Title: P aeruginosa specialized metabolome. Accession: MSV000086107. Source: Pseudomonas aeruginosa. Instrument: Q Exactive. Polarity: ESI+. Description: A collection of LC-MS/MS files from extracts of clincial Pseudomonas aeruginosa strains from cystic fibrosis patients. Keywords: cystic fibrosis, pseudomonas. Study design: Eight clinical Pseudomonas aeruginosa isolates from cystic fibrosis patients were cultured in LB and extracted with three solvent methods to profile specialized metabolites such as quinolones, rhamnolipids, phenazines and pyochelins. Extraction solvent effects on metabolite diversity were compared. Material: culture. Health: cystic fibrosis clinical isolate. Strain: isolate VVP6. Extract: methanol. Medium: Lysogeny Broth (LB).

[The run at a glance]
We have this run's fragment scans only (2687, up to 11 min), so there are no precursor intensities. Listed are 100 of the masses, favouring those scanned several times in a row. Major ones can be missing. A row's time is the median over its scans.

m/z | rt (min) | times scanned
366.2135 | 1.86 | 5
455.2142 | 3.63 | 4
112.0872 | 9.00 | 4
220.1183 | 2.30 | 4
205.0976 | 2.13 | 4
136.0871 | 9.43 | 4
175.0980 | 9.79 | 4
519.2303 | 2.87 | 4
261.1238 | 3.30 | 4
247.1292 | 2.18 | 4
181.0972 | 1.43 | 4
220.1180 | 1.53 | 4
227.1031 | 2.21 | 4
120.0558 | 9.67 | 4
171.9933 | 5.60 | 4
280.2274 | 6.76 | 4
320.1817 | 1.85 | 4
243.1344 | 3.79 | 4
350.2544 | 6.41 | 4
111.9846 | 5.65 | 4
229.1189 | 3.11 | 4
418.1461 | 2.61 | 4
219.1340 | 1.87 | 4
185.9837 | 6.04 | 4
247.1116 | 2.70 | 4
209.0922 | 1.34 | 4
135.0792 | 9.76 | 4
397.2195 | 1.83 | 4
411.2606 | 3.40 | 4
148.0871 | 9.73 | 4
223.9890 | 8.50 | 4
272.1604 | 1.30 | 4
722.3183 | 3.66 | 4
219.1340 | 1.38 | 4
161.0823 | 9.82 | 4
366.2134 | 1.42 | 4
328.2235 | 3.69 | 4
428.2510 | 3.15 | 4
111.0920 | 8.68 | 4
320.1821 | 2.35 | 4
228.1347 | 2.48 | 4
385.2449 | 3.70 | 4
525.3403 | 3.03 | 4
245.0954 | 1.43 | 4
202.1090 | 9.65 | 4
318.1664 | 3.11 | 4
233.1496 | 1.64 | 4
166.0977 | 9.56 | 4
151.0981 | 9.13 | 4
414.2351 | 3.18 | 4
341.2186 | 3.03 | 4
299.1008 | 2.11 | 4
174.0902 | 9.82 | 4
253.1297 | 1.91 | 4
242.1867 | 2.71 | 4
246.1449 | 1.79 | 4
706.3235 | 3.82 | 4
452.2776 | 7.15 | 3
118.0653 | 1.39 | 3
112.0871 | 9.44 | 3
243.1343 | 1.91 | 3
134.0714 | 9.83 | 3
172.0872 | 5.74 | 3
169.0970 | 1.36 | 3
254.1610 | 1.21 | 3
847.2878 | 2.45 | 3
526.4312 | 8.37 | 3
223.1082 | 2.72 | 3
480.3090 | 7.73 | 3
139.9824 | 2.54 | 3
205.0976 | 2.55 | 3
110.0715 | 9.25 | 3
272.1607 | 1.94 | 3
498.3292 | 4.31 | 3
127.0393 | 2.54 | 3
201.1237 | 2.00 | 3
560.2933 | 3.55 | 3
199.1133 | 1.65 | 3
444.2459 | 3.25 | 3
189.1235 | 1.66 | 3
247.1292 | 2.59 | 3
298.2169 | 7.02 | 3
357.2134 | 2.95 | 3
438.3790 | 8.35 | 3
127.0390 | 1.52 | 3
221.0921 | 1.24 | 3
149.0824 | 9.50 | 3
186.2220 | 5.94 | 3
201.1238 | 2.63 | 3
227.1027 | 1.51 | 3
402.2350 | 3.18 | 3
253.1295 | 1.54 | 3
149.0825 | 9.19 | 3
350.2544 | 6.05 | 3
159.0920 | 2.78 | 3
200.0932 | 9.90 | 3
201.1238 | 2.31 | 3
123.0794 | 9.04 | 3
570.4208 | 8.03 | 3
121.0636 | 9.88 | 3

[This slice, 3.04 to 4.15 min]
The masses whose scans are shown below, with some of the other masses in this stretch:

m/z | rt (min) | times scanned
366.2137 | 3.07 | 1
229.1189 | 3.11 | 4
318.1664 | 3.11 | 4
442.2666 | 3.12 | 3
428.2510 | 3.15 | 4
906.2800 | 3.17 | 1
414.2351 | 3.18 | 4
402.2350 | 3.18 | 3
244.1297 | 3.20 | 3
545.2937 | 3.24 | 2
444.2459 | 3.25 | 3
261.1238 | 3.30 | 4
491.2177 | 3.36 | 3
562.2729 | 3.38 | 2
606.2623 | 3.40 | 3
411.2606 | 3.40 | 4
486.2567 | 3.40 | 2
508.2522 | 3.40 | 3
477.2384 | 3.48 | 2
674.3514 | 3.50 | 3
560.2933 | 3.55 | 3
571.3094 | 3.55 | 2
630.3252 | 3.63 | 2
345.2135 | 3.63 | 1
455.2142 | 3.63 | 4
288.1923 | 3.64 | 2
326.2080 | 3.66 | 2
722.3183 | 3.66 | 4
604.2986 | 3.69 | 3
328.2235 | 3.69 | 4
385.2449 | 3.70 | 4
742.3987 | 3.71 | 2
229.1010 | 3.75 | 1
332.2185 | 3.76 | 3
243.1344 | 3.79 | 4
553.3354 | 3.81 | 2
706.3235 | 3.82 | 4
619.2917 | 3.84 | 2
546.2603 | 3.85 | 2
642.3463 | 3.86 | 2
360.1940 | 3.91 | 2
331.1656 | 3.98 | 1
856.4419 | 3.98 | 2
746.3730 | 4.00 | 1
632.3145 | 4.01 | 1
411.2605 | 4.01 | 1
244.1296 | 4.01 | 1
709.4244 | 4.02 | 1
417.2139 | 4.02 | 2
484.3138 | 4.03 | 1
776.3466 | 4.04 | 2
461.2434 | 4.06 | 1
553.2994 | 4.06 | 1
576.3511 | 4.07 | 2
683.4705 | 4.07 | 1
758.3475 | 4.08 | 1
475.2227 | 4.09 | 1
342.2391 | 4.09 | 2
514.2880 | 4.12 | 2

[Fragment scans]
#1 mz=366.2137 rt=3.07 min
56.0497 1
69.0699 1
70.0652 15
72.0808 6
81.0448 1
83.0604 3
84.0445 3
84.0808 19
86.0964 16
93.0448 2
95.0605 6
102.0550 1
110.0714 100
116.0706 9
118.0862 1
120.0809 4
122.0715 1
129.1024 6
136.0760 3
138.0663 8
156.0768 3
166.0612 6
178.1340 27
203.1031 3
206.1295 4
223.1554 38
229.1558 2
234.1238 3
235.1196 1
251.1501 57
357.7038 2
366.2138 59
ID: Likely formula C17H27N5O4 ([M+H]+, ion C17H28N5O4+). Confidence 0.99.
Ranked candidates for C17H27N5O4 [M+H]+: CCC(C)C(NC(=O)C(N)Cc1cnc[nH]1)C(=O)N1CCCC1C(=O)O, p=0.17 | CC(C)CC(NC(=O)C(N)Cc1cnc[nH]1)C(=O)N1CCCC1C(=O)O, p=0.16 | not listed, p=0.67
Fragment ions: 366.2138: C17H28N5O4+ (precursor) | 251.1501: C12H19N4O2+ (C5H9NO2 lost) | 223.1554: C11H19N4O+ (C6H9NO3 lost) | 178.1340: C10H16N3+ (C7H12N2O4 lost) | 166.0612: C7H8N3O2+ | 138.0663: C6H8N3O+ | 129.1024: C6H13N2O+ | 120.0809: C8H10N+ | 116.0706: C5H10NO2+ | 110.0714: C5H8N3+ | 95.0605: C5H7N2+ | 86.0964: C5H12N+ | 84.0808: C5H10N+ | 72.0808: C4H10N+ | 70.0652: C4H8N+

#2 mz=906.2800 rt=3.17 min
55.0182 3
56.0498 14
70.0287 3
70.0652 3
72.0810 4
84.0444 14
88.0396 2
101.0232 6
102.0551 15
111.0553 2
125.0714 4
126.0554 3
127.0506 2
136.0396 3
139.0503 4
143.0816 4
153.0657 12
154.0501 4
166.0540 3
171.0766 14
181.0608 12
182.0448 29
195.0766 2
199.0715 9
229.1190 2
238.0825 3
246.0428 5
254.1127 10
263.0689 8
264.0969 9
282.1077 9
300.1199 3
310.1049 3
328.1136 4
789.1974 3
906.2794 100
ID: Low-mass fragments fit 171.0766 C7H11N2O3+, 154.0501 C7H8NO3+, 153.0657 C7H9N2O2+, 143.0816 C6H11N2O2+, 139.0503 C6H7N2O2+, 127.0506 C5H7N2O2+, 126.0554 C6H8NO2+, 125.0714 C6H9N2O+, 111.0553 C5H7N2O+, 102.0551 C4H8NO2+, 101.0232 C4H5O3+, 88.0396 C3H6NO2+, 84.0444 C4H6NO+, 72.0810 C4H10N+, 70.0652 C4H8N+, 70.0287 C3H4NO+, 56.0498 C3H6N+, 55.0182 C3H3O+. Often a marker: 84.0444 (glutamate or glutamine fragment); isomers are possible.

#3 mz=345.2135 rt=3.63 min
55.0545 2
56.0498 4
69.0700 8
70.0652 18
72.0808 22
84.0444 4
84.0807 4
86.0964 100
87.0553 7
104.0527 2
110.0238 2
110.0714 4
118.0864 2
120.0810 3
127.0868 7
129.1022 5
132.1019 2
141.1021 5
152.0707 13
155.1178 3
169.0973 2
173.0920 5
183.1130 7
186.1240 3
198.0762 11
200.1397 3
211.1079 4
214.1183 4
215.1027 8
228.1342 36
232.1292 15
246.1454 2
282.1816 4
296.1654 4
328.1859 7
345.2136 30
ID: [M+H]+ of C15H28N4O5; a weak lead is Ile-Asn-Val, CCC(C)C(N)C(=O)NC(CC(N)=O)C(=O)NC(C(=O)O)C(C)C or something close to it. Confidence 0.52.
Ranked candidates for C15H28N4O5 [M+H]+: Ile-Asn-Val, CCC(C)C(N)C(=O)NC(CC(N)=O)C(=O)NC(C(=O)O)C(C)C, p=0.38 | Leu-Asn-Val, CC(C)CC(N)C(=O)NC(CC(N)=O)C(=O)NC(C(=O)O)C(C)C, p=0.07 | not listed, p=0.55
Fragment ions: 345.2136: C15H29N4O5+ (precursor) | 328.1859: C15H26N3O5+ (NH3 lost) | 232.1292: C9H18N3O4+ (C6H11NO lost) | 228.1342: C10H18N3O3+ (C5H11NO2 lost) | 215.1027: C9H15N2O4+ (C6H14N2O lost) | 198.0762: C9H12NO4+ (C6H17N3O lost) | 183.1130: C9H15N2O2+ (C6H14N2O3 lost) | 173.0920: C7H13N2O3+ (C8H16N2O2 lost) | 152.0707: C8H10NO2+ (C7H19N3O3 lost) | 141.1021: C7H13N2O+ | 129.1022: C6H13N2O+ | 127.0868: C6H11N2O+ | 110.0714: C5H8N3+ | 87.0553: C3H7N2O+ | 86.0964: C5H12N+ | 84.0807: C5H10N+ | 84.0444: C4H6NO+ | 72.0808: C4H10N+ | 70.0652: C4H8N+ | 69.0700: C5H9+

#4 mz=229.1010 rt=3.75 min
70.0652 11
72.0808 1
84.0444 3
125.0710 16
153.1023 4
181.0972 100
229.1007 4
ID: [M+H]+ of C10H16N2O2S; a weak lead is cyclo(methionylpropyl), CSCCC1NC(=O)C2CCCN2C1=O or something close to it. Confidence 0.60.
Fragment ions: 229.1007: C10H17N2O2S+ (precursor) | 181.0972: C9H13N2O2+ (CH4S lost) | 125.0710: C6H9N2O+ (C4H8OS lost) | 70.0652: C4H8N+ (C6H9NO2S lost)

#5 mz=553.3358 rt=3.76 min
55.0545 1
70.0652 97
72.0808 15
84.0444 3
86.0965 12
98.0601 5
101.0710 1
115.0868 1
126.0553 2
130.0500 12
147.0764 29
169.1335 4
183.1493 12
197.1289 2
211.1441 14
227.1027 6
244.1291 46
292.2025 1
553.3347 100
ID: [M+H]+ of C26H44N6O7; a weak lead is CC(C)CC(N)C(=O)N1CCCC1C(=O)NC(C(=O)N1CCCC1C(=O)NC(CCC(N)=O)C(=O)O)C(C)C or something close to it. Confidence 0.54.
Fragment ions: 553.3347: C26H45N6O7+ (precursor) | 244.1291: C10H18N3O4+ | 227.1027: C10H15N2O4+ | 211.1441: C11H19N2O2+ | 183.1493: C10H19N2O+ | 169.1335: C9H17N2O+ | 147.0764: C5H11N2O3+ | 130.0500: C5H8NO3+ | 98.0601: C5H8NO+ | 86.0965: C5H12N+ | 72.0808: C4H10N+ | 70.0652: C4H8N+

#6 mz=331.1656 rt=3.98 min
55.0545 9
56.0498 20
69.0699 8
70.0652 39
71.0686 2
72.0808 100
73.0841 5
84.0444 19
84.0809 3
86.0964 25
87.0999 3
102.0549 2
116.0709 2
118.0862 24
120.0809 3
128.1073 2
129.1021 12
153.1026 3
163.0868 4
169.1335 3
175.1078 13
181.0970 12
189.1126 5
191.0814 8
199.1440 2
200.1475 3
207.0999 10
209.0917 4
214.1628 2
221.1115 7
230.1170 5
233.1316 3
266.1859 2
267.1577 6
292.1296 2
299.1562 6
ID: Ranked ion formulas (unconfirmed): C18H23N2O4+, score 0.65. Top candidate: [M+H]+ of C18H22N2O4. Under C18H23N2O4+: fragment formulas: 230.1170 C14H16NO2+, 209.0917 C10H13N2O3+, 191.0814 C10H11N2O2+, 189.1126 C9H17O4+, 181.0970 C9H13N2O2+, 175.1078 C7H15N2O3+, 129.1021 C6H13N2O+, 118.0862 C5H12NO2+, 86.0964 C5H12N+, 84.0444 C4H6NO+, 72.0808 C4H10N+, 70.0652 C4H8N+, 69.0699 C5H9+, 56.0498 C3H6N+, 55.0545 C4H7+.

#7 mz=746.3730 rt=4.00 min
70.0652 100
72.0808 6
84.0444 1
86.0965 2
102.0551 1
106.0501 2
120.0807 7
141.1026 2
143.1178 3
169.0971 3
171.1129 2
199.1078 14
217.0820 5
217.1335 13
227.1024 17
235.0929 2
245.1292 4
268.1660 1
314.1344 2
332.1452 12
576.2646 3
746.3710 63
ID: Low-mass fragments fit 120.0807 C8H10N+, 72.0808 C4H10N+, 70.0652 C4H8N+. Often a marker: 70.0652 (proline immonium); isomers are possible. Ranked ion formulas (unconfirmed): C34H56N3O15+, score 0.14.

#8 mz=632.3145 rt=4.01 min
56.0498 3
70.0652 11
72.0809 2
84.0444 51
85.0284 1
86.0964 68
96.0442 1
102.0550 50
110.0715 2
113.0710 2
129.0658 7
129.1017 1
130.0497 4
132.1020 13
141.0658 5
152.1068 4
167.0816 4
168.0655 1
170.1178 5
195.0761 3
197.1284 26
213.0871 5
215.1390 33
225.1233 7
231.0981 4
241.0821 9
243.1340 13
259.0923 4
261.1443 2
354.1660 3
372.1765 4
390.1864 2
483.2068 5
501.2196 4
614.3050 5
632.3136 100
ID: Likely formula C27H45N5O12 ([M+H]+, ion C27H46N5O12+). Confidence 0.94.
Fragment ions: 632.3136: C27H46N5O12+ (precursor) | 614.3050: C27H44N5O11+ (H2O lost) | 501.2196: C21H33N4O10+ (C6H13NO2 lost) | 372.1765: C16H26N3O7+ | 354.1660: C16H24N3O6+ | 259.0923: C10H15N2O6+ | 243.1340: C11H19N2O4+ | 241.0821: C10H13N2O5+ | 231.0981: C9H15N2O5+ | 225.1233: C11H17N2O3+ | 215.1390: C10H19N2O3+ | 213.0871: C9H13N2O4+ | 197.1284: C10H17N2O2+ | 170.1178: C9H16NO2+ | 167.0816: C8H11N2O2+ | 152.1068: C9H14NO+ | 141.0658: C6H9N2O2+ | 132.1020: C6H14NO2+ | 130.0497: C5H8NO3+ | 129.0658: C5H9N2O2+ | 102.0550: C4H8NO2+ | 86.0964: C5H12N+ | 84.0444: C4H6NO+ | 70.0652: C4H8N+ | 56.0498: C3H6N+

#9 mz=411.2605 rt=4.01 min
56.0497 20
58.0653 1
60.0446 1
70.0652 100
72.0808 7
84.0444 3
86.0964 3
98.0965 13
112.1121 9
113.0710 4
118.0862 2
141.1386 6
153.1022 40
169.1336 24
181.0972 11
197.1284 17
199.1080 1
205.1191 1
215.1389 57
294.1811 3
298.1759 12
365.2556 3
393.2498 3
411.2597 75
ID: Likely formula C20H34N4O5 ([M+H]+, ion C20H35N4O5+). Confidence 0.98. Class: Polypeptides.
Fragment ions: 411.2597: C20H35N4O5+ (precursor) | 298.1759: C14H24N3O4+ (C6H11NO lost) | 215.1389: C10H19N2O3+ (C10H16N2O2 lost) | 197.1284: C10H17N2O2+ | 181.0972: C9H13N2O2+ | 169.1336: C9H17N2O+ | 153.1022: C8H13N2O+ | 141.1386: C8H17N2+ | 113.0710: C5H9N2O+ | 112.1121: C7H14N+ | 98.0965: C6H12N+ | 72.0808: C4H10N+ | 70.0652: C4H8N+ | 56.0497: C3H6N+

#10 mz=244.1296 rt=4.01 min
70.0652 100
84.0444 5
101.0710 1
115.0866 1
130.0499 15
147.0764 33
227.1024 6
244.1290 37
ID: The ion is C10H18N3O4+. Confidence 1.00.
Fragment ions: 244.1290: C10H18N3O4+ (precursor) | 227.1024: C10H15N2O4+ (NH3 lost) | 147.0764: C5H11N2O3+ (C5H7NO lost) | 130.0499: C5H8NO3+ (C5H10N2O lost) | 84.0444: C4H6NO+ (C6H12N2O3 lost) | 70.0652: C4H8N+ (C6H10N2O4 lost)

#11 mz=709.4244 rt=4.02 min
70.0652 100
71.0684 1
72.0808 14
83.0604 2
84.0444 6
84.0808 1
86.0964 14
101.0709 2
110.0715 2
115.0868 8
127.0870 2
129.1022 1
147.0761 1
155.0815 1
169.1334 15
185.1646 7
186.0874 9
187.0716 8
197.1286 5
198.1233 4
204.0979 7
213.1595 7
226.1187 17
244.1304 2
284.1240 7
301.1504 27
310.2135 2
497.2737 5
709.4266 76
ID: Likely formula C33H56N8O9 ([M+H]+, ion C33H57N8O9+). Confidence 0.98.
Fragment ions: 709.4266: C33H57N8O9+ (precursor) | 284.1240: C12H18N3O5+ | 226.1187: C10H16N3O3+ | 213.1595: C11H21N2O2+ | 204.0979: C7H14N3O4+ | 197.1286: C10H17N2O2+ | 187.0716: C7H11N2O4+ | 186.0874: C7H12N3O3+ | 185.1646: C10H21N2O+ | 169.1334: C9H17N2O+ | 115.0868: C5H11N2O+ | 86.0964: C5H12N+ | 84.0444: C4H6NO+ | 72.0808: C4H10N+ | 70.0652: C4H8N+

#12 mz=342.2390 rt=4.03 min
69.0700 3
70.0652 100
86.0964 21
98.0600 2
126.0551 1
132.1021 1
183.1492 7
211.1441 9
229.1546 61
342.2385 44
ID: Putatively diprotin A (C17H31N3O4, [M+H]+): CCC(C)C(N)C(=O)N1CCCC1C(=O)NC(C(=O)O)C(C)CC Stereochemistry is not determined.
Fragment ions: 342.2385: C17H32N3O4+ (precursor) | 229.1546: C11H21N2O3+ (C6H11NO lost) | 211.1441: C11H19N2O2+ (C6H13NO2 lost) | 183.1492: C10H19N2O+ (C7H13NO3 lost) | 132.1021: C6H14NO2+ | 126.0551: C6H8NO2+ | 98.0600: C5H8NO+ | 86.0964: C5H12N+ | 70.0652: C4H8N+ | 69.0700: C5H9+

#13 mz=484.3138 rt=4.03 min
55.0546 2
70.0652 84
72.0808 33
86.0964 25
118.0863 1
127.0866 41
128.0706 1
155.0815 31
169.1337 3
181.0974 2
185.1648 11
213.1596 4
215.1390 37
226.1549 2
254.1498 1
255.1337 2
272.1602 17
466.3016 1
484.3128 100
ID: Likely formula C23H41N5O6 ([M+H]+, ion C23H42N5O6+). Confidence 0.99.
Ranked candidates for C23H41N5O6 [M+H]+: CC(C)CC(NC(=O)C(N)C(C)C)C(=O)NCC(=O)N1CCCC1C(=O)NC(C(=O)O)C(C)C, p=0.47 | CCC(C)C(NC(=O)C(N)C(C)C)C(=O)NCC(=O)N1CCCC1C(=O)NC(C(=O)O)C(C)C (in silico), p=0.04 | CCC(C)C(N)C(=O)NC(C(=O)NCC(=O)N1CCCC1C(=O)NC(C(=O)O)C(C)C)C(C)C (in silico), p=0.04 | not listed, p=0.45
Fragment ions: 484.3128: C23H42N5O6+ (precursor) | 272.1602: C12H22N3O4+ | 215.1390: C10H19N2O3+ | 213.1596: C11H21N2O2+ | 185.1648: C10H21N2O+ | 155.0815: C7H11N2O2+ | 127.0866: C6H11N2O+ | 86.0964: C5H12N+ | 72.0808: C4H10N+ | 70.0652: C4H8N+

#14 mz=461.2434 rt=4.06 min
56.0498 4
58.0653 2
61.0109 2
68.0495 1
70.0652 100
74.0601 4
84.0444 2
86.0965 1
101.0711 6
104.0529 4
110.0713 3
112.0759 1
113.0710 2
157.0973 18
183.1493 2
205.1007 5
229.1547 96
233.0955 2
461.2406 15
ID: The ion is C20H37N4O6S+. Confidence 1.00.
Fragment ions: 461.2406: C20H37N4O6S+ (precursor) | 229.1547: C11H21N2O3+ | 157.0973: C7H13N2O2+ | 101.0711: C4H9N2O+ | 70.0652: C4H8N+ | 56.0498: C3H6N+

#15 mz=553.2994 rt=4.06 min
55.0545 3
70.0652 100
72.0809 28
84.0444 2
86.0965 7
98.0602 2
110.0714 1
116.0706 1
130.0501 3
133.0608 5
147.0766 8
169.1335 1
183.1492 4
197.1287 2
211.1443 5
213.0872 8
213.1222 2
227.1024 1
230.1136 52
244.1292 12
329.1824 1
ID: The ion is C25H41N6O8+. Confidence 0.99.
Fragment ions: 244.1292: C10H18N3O4+ | 230.1136: C9H16N3O4+ | 213.0872: C9H13N2O4+ | 211.1443: C11H19N2O2+ | 183.1492: C10H19N2O+ | 147.0766: C5H11N2O3+ | 133.0608: C4H9N2O3+ | 86.0965: C5H12N+ | 72.0809: C4H10N+ | 70.0652: C4H8N+

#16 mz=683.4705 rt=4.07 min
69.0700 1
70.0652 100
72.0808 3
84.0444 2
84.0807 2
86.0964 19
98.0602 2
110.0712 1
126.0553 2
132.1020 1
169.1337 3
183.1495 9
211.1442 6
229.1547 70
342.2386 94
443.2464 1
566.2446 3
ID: Appears at about the same time as scan 12, and the two masses fit one molecule, C17H31N3O4, as [M+H]+ there and [2M+H]+ here. That would make the ion C34H63N6O8+.
Fragment ions: 342.2386: C17H32N3O4+ | 229.1547: C11H21N2O3+ | 211.1442: C11H19N2O2+ | 183.1495: C10H19N2O+ | 86.0964: C5H12N+ | 70.0652: C4H8N+

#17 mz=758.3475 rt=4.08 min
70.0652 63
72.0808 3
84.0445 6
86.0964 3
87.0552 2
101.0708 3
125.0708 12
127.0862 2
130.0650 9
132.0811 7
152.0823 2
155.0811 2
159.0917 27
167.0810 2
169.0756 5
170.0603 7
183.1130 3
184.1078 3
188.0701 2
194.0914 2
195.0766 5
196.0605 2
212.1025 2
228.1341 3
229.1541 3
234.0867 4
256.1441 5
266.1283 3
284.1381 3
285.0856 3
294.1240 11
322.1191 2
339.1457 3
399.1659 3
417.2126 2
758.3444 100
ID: Likely formula C34H47N9O11 ([M+H]+, ion C34H48N9O11+). Confidence 0.72.
Fragment ions: 758.3444: C34H48N9O11+ (precursor) | 339.1457: C18H19N4O3+ | 294.1240: C17H16N3O2+ | 266.1283: C16H16N3O+ | 256.1441: C15H18N3O+ | 234.0867: C11H12N3O3+ | 229.1541: C11H21N2O3+ | 228.1341: C10H18N3O3+ | 195.0766: C9H11N2O3+ | 184.1078: C8H14N3O2+ | 183.1130: C9H15N2O2+ | 170.0603: C11H8NO+ | 169.0756: C11H9N2+ | 159.0917: C10H11N2+ | 132.0811: C9H10N+ | 130.0650: C9H8N+ | 125.0708: C6H9N2O+ | 101.0708: C4H9N2O+ | 86.0964: C5H12N+ | 84.0445: C4H6NO+ | 72.0808: C4H10N+ | 70.0652: C4H8N+

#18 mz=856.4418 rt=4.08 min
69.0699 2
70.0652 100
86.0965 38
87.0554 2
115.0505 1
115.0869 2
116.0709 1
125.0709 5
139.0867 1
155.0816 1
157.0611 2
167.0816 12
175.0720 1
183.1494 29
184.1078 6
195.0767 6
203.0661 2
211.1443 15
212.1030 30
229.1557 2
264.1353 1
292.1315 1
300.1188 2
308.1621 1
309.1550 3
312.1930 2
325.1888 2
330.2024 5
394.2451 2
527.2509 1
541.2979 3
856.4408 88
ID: Best ion formula, uncertain: C37H62N9O14+. Confidence 0.89.
Fragment ions: 856.4408: C37H62N9O14+ (precursor) | 330.2024: C15H28N3O5+ | 212.1030: C9H14N3O3+ | 211.1443: C11H19N2O2+ | 195.0767: C9H11N2O3+ | 184.1078: C8H14N3O2+ | 183.1494: C10H19N2O+ | 167.0816: C8H11N2O2+ | 125.0709: C6H9N2O+ | 86.0965: C5H12N+ | 70.0652: C4H8N+

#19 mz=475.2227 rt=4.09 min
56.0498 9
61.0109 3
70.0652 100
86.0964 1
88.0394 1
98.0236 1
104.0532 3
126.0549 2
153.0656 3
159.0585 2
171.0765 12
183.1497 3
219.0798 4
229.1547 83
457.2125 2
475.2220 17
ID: The ion is C20H35N4O7S+. Confidence 1.00.
Fragment ions: 475.2220: C20H35N4O7S+ (precursor) | 229.1547: C11H21N2O3+ | 171.0765: C7H11N2O3+ | 70.0652: C4H8N+ | 56.0498: C3H6N+

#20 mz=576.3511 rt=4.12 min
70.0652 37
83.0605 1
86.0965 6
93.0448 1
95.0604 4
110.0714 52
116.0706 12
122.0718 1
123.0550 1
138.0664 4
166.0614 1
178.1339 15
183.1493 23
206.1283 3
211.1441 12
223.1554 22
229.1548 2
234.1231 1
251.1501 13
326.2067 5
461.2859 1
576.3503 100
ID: Likely formula C28H45N7O6 ([M+H]+, ion C28H46N7O6+). Confidence 1.00.
Fragment ions: 576.3503: C28H46N7O6+ (precursor) | 326.2067: C16H28N3O4+ | 251.1501: C12H19N4O2+ | 229.1548: C11H21N2O3+ | 223.1554: C11H19N4O+ | 211.1441: C11H19N2O2+ | 206.1283: C11H16N3O+ | 183.1493: C10H19N2O+ | 178.1339: C10H16N3+ | 138.0664: C6H8N3O+ | 116.0706: C5H10NO2+ | 110.0714: C5H8N3+ | 95.0604: C5H7N2+ | 86.0965: C5H12N+ | 70.0652: C4H8N+

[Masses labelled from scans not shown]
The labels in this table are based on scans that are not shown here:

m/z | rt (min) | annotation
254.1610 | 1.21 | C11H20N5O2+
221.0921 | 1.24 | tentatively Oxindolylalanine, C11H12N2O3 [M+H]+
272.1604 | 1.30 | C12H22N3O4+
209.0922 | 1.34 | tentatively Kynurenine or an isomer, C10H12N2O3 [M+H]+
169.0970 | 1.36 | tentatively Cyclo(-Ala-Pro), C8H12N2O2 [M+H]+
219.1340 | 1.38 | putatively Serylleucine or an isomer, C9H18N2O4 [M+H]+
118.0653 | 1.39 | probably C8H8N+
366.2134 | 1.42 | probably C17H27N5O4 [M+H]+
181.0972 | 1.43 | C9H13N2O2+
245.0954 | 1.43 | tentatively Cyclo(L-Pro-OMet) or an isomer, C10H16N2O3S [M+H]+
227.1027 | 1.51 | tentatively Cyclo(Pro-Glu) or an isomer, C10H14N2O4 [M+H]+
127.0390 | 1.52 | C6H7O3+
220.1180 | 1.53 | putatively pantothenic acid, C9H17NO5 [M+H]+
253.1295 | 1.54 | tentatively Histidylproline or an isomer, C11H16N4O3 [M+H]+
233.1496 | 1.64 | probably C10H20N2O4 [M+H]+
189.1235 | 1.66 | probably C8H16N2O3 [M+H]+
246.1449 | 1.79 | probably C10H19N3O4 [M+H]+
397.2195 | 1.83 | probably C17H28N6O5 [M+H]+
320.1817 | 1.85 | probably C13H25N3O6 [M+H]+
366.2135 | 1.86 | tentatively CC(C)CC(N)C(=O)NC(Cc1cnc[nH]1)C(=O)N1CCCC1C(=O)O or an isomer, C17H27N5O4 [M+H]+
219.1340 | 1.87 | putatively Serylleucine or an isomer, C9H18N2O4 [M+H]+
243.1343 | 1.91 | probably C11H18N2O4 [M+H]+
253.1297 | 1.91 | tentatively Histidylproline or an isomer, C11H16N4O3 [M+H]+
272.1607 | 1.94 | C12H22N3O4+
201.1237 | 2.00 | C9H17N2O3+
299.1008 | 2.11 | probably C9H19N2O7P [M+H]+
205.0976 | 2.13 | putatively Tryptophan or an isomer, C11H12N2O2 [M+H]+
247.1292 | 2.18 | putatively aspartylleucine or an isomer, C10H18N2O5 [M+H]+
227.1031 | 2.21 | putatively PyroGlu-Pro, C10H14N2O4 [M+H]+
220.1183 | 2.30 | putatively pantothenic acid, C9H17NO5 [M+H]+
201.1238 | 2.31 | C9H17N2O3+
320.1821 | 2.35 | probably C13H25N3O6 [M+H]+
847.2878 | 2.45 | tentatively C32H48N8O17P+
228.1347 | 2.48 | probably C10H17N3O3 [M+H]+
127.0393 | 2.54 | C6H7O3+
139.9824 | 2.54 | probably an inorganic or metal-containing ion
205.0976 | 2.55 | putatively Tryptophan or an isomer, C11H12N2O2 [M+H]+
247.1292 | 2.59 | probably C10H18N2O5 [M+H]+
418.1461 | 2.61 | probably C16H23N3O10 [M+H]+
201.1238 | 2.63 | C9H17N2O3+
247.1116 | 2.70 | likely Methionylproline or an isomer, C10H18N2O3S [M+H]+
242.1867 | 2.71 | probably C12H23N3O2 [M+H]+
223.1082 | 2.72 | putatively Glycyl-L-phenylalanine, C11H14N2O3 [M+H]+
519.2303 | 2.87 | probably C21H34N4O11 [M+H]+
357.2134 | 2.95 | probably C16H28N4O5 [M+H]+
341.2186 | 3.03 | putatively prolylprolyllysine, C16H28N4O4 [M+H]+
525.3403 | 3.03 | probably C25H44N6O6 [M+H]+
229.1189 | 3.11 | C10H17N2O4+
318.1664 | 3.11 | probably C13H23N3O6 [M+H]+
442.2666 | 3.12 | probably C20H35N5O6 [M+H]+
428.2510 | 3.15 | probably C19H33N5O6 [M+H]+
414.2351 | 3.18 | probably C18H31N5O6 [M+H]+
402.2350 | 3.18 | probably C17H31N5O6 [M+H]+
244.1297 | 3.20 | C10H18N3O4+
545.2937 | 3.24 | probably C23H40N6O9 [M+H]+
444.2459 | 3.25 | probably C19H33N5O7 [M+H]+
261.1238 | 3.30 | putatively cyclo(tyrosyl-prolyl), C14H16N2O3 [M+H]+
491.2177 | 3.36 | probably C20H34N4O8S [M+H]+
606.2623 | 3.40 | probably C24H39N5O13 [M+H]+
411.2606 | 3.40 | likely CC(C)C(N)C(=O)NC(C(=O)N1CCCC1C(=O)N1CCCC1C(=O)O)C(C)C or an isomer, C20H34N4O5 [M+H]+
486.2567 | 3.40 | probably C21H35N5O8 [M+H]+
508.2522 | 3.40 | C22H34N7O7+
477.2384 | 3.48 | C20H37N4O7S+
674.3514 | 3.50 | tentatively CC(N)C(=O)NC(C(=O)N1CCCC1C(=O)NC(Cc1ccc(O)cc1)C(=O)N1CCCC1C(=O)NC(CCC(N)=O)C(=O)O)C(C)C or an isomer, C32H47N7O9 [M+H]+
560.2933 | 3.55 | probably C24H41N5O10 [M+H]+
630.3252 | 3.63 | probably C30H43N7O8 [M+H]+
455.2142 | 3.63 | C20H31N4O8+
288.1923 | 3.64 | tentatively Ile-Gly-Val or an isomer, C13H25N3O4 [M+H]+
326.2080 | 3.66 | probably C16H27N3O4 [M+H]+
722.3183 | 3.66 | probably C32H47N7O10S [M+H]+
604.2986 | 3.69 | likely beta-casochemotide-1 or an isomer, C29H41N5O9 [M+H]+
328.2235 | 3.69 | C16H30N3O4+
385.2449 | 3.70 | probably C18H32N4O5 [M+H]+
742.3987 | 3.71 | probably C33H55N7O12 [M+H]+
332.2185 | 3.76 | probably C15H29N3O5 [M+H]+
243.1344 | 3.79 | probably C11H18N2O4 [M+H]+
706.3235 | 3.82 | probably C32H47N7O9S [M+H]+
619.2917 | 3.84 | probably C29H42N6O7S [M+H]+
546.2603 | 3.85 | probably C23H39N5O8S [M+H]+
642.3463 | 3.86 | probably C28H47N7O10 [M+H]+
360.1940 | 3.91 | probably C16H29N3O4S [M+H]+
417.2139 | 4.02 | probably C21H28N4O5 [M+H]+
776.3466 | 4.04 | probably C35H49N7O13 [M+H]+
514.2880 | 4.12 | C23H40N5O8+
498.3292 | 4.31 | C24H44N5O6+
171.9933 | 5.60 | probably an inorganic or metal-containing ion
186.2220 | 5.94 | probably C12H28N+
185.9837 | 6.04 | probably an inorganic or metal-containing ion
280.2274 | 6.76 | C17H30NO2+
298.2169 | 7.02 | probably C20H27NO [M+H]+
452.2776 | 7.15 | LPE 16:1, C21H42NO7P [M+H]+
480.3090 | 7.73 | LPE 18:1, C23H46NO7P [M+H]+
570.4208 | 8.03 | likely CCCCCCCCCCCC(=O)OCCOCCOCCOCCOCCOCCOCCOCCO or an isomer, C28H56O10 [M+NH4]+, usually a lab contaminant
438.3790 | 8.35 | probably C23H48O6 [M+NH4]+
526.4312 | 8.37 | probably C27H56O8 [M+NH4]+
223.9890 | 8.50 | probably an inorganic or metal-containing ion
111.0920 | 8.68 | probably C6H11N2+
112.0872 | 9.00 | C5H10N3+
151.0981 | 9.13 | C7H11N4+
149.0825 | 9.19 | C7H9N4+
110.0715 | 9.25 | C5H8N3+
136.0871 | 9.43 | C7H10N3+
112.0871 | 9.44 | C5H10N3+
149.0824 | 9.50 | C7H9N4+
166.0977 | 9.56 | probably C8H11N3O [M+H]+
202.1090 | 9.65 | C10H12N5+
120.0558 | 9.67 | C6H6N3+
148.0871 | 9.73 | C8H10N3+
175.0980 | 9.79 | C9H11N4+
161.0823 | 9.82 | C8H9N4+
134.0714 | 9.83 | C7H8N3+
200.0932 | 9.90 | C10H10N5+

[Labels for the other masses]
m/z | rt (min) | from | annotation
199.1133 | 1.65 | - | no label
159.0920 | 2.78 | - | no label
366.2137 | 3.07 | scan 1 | probably C17H27N5O4 [M+H]+
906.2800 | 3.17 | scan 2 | no label
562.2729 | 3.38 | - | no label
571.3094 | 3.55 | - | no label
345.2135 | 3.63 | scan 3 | tentatively Ile-Asn-Val or an isomer, C15H28N4O5 [M+H]+
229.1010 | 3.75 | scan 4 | tentatively cyclo(methionylpropyl) or an isomer, C10H16N2O2S [M+H]+
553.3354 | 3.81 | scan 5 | tentatively CC(C)CC(N)C(=O)N1CCCC1C(=O)NC(C(=O)N1CCCC1C(=O)NC(CCC(N)=O)C(=O)O)C(C)C or an isomer, C26H44N6O7 [M+H]+
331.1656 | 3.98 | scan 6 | no label
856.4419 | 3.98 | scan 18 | tentatively C37H62N9O14+
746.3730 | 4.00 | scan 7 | no label
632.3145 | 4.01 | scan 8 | probably C27H45N5O12 [M+H]+
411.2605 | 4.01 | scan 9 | probably C20H34N4O5 [M+H]+
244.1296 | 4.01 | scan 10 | C10H18N3O4+
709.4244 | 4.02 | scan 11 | probably C33H56N8O9 [M+H]+
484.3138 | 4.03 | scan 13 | probably C23H41N5O6 [M+H]+
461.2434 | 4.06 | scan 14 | C20H37N4O6S+
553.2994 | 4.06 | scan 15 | C25H41N6O8+
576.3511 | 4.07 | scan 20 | probably C28H45N7O6 [M+H]+
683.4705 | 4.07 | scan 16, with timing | probably [2M+H]+ of the molecule that gives 342.2391 (putatively diprotin A or an isomer)
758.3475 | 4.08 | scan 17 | probably C34H47N9O11 [M+H]+
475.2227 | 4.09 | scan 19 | C20H35N4O7S+
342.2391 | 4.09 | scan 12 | putatively diprotin A or an isomer, C17H31N3O4 [M+H]+
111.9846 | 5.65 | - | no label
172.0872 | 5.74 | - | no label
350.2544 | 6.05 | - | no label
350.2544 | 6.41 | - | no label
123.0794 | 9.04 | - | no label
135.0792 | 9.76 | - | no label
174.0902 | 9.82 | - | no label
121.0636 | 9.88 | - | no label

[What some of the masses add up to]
- At 4.09 min, 2 masses probably come from one molecule, putatively diprotin A or an isomer (C17H31N3O4): 342.2391 [M+H]+ and 683.4705 [2M+H]+.